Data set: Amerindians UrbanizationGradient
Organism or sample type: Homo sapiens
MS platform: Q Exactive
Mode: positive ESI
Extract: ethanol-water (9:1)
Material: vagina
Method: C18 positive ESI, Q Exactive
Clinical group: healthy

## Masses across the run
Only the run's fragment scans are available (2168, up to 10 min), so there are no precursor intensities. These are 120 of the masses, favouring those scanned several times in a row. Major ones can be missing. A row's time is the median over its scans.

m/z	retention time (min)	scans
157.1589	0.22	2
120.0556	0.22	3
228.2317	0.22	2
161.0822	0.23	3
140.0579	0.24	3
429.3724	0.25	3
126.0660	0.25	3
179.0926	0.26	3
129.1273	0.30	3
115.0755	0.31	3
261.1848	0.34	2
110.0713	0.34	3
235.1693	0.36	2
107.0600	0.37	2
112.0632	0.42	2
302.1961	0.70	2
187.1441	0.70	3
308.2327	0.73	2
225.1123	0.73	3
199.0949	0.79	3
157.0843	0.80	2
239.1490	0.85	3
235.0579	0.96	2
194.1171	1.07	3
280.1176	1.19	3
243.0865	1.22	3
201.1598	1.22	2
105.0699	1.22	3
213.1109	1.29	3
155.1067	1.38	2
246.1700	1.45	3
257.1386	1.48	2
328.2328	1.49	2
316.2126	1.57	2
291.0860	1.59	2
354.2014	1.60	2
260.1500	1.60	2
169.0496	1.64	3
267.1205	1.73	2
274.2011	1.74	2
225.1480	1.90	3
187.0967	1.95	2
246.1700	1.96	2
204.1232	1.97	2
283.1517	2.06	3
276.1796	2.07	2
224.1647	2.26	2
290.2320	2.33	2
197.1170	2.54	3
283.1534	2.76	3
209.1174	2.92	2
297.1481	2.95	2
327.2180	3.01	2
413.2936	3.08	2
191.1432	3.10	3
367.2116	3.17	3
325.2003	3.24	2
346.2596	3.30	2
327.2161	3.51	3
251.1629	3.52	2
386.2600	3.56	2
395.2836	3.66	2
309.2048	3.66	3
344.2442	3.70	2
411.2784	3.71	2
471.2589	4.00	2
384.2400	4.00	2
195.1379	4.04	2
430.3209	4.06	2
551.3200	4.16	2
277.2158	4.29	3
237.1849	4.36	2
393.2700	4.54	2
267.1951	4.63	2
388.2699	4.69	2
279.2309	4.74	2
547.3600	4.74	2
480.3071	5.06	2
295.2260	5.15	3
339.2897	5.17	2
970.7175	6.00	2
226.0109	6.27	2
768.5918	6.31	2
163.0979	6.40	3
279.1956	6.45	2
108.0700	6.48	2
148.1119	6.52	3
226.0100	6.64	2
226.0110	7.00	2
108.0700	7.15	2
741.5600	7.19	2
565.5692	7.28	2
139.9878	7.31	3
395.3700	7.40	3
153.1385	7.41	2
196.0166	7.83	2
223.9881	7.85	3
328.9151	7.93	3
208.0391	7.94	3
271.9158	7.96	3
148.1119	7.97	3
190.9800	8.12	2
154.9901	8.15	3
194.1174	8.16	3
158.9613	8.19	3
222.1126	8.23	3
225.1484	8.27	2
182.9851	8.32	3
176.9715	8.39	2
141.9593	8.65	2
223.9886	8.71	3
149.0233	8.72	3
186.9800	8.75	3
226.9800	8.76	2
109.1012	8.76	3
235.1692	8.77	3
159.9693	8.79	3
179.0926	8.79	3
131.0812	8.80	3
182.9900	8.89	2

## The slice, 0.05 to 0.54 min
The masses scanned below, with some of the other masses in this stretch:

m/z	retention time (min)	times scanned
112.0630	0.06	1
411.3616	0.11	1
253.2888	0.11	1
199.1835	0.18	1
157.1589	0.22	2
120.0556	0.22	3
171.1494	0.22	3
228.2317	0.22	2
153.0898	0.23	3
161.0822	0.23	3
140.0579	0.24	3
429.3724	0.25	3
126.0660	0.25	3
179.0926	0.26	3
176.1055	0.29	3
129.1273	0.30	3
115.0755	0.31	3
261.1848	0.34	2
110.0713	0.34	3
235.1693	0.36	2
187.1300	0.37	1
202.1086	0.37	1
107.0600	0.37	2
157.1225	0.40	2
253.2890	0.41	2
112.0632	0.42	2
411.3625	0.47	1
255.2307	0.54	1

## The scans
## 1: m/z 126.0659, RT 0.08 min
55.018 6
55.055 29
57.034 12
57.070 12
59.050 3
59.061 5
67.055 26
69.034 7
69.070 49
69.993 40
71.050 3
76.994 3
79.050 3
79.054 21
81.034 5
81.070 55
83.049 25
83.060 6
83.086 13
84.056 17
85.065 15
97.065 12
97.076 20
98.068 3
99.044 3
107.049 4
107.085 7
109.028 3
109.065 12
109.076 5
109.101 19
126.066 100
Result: The ion is C5H8N3O+. This scan alone may not settle the call.

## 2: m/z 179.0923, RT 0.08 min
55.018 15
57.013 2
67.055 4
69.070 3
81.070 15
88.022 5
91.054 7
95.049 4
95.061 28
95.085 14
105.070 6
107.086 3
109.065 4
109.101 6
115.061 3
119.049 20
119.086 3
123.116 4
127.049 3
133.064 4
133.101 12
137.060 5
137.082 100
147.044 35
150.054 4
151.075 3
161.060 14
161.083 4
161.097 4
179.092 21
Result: Tentative composition C8H11N4O+. This scan alone may not settle the call.
Peaks:
55.018 C3H3O+
81.070 C6H9+ (C2H2N4O lost)
95.061 C5H7N2+ (C3H4N2O lost)
137.082 C6H9N4+ (C2H2O lost)
147.044 C7H5N3O+•
179.092 C8H11N4O+ precursor

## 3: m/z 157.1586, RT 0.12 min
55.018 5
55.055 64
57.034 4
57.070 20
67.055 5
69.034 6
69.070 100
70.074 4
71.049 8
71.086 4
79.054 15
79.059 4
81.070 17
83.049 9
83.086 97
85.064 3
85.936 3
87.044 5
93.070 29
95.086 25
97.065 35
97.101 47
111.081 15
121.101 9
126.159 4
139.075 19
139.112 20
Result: Likely formula C10H20O ([M+H]+, ion C10H21O+).
Peaks:
55.055 C4H7+
57.034 C3H5O+
57.070 C4H9+
67.055 C5H7+
69.070 C5H9+ (C5H12O lost)
71.049 C4H7O+ (C6H14 lost)
71.086 C5H11+ (C5H10O lost)
81.070 C6H9+
83.086 C6H11+ (C4H10O lost)
95.086 C7H11+
97.101 C7H13+ (C3H8O lost)

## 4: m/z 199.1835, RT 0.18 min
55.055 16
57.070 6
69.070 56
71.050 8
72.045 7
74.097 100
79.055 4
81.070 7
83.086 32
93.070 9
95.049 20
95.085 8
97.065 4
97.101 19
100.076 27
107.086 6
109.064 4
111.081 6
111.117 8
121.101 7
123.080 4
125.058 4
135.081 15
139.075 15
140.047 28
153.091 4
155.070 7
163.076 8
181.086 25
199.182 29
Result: No confident formula. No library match.

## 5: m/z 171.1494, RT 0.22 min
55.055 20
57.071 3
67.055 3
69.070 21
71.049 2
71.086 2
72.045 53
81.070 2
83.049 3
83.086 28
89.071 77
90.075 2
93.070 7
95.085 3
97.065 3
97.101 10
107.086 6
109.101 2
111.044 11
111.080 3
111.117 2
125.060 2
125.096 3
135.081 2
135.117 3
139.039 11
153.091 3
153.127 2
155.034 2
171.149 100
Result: Tentatively 3-Cyclohexyl-1,1-dimethylurea, CN(C)C(=O)NC1CCCCC1 (C9H18N2O, [M+H]+).
Structure candidates for C9H18N2O [M+H]+, most likely first:
3-Cyclohexyl-1,1-dimethylurea, CN(C)C(=O)NC1CCCCC1, p=0.60
other, p=0.40
Peaks:
55.055 C4H7+
69.070 C5H9+
72.045 C3H6NO+ (C6H13N lost)
83.049 C5H7O+ (C4H12N2 lost)
83.086 C6H11+ (C3H8N2O lost)
89.071 C3H9N2O+ (C6H10 lost)
93.070 C7H9+
97.101 C7H13+ (C2H6N2O lost)
107.086 C8H11+
171.149 C9H19N2O+ precursor

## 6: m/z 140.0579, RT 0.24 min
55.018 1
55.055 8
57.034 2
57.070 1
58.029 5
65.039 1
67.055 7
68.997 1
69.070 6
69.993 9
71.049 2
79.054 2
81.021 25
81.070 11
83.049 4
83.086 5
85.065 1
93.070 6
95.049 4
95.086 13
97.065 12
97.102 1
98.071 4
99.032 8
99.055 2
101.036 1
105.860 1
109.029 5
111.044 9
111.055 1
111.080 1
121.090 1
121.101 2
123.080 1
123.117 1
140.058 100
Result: By mass alone: 111.044 C6H7O2+, 99.055 C4H7N2O+, 83.049 C5H7O+, 79.054 C6H7+, 71.049 C4H7O+, 67.055 C5H7+, 65.039 C5H5+. No confident formula. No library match.

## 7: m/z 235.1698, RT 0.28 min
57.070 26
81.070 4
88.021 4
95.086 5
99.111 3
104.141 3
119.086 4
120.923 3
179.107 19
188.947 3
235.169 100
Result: Tentatively 3,5-Ditert-butyl-4-hydroxybenzaldehyde, CC(C)(C)c1cc(C=O)cc(C(C)(C)C)c1O or a related isomer (C15H22O2, [M+H]+).
Structure candidates for C15H22O2 [M+H]+, most likely first:
3,5-Ditert-butyl-4-hydroxybenzaldehyde, CC(C)(C)c1cc(C=O)cc(C(C)(C)C)c1O, p=0.42
3,5-Di-tert-butylsalicylaldehyde, CC(C)(C)c1cc(C=O)c(O)c(C(C)(C)C)c1, p=0.06
other, p=0.52
Peaks:
57.070 C4H9+
81.070 C6H9+
95.086 C7H11+
119.086 C9H11+
179.107 C11H15O2+ (C4H8 lost)
235.169 C15H23O2+ precursor

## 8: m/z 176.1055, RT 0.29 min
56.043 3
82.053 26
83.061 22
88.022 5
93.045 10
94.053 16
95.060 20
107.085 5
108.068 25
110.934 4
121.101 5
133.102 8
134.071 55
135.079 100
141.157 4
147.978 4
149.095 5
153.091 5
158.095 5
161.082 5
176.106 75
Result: No confident formula. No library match.

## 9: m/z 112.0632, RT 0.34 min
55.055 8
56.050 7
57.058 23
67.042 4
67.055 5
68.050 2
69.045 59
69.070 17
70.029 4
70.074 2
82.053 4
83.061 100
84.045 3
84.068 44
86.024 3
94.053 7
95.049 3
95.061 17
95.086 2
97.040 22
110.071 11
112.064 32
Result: Mass differences fit CO to 84.068. By mass alone: 97.040 C4H5N2O+, 95.061 C5H7N2+, 83.061 C4H7N2+, 69.045 C3H5N2+, 67.055 C5H7+, 56.050 C3H6N+, 55.055 C4H7+. No confident formula. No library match.

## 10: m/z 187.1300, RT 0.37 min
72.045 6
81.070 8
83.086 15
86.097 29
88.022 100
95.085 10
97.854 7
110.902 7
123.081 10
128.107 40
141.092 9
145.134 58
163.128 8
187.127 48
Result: Reads as inorganic or metal-containing ion. This scan alone may not settle the call.

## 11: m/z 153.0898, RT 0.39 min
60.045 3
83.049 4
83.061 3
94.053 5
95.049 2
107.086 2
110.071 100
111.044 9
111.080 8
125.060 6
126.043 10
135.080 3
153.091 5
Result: Likely formula C9H12O2 ([M+H]+, ion C9H13O2+).

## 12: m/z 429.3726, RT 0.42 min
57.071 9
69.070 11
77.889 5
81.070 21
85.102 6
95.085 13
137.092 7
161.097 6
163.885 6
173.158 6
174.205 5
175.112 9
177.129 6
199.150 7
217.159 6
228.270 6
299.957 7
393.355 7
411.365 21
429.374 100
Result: Tentative composition C29H49O2+.
Peaks:
57.071 C4H9+
69.070 C5H9+
81.070 C6H9+
85.102 C6H13+
95.085 C7H11+
161.097 C11H13O+
175.112 C12H15O+
217.159 C15H21O+
411.365 C29H47O+ (H2O lost)
429.374 C29H49O2+ precursor

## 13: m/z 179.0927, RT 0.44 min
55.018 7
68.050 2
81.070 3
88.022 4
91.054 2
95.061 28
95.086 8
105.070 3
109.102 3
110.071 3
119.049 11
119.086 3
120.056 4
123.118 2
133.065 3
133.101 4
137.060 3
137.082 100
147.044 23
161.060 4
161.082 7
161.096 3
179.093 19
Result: Likely formula C8H10N4O ([M+H]+, ion C8H11N4O+). This scan alone may not settle the call.
Peaks:
55.018 C3H3O+
95.061 C5H7N2+ (C3H4N2O lost)
137.082 C6H9N4+ (C2H2O lost)
161.082 C8H9N4+ (H2O lost)
179.093 C8H11N4O+ precursor

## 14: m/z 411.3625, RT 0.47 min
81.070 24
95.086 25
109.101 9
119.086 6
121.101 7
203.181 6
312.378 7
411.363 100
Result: The ion is C29H47O+. This scan alone may not settle the call.
Peaks:
81.070 C6H9+
95.086 C7H11+
109.101 C8H13+
119.086 C9H11+
203.181 C15H23+
411.363 C29H47O+ precursor

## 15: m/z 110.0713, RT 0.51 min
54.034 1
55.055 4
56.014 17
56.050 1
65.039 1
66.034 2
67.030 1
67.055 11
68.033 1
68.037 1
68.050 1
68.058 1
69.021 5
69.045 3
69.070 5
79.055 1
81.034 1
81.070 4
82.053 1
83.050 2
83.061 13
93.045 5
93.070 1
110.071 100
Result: Likely formula C5H7N3 ([M+H]+, ion C5H8N3+).

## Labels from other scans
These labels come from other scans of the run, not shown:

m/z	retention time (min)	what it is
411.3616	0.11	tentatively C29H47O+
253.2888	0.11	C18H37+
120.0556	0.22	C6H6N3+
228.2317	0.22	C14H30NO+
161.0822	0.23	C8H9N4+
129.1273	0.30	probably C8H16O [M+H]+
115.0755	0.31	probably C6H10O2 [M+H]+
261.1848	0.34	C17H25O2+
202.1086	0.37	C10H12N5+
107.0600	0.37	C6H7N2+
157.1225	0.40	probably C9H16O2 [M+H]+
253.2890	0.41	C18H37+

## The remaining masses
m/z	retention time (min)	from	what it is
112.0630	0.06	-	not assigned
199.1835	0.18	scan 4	not assigned
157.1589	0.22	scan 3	probably C10H20O [M+H]+
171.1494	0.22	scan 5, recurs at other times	tentatively 3-Cyclohexyl-1,1-dimethylurea, C9H18N2O [M+H]+ (perhaps background, or a peak's tail)
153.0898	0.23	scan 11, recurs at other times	probably C9H12O2 [M+H]+ (perhaps background, or a peak's tail)
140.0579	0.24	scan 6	not assigned
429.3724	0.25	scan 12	tentatively C29H49O2+
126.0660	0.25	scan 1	probably C5H8N3O+
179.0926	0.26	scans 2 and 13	probably C8H10N4O [M+H]+
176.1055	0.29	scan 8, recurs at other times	not assigned (perhaps background, or a peak's tail)
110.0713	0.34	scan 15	probably C5H7N3 [M+H]+
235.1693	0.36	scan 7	tentatively 3,5-Ditert-butyl-4-hydroxybenzaldehyde or an isomer, C15H22O2 [M+H]+, usually a lab contaminant
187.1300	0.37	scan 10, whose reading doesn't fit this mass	not assigned
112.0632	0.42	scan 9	not assigned
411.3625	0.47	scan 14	probably C29H47O+
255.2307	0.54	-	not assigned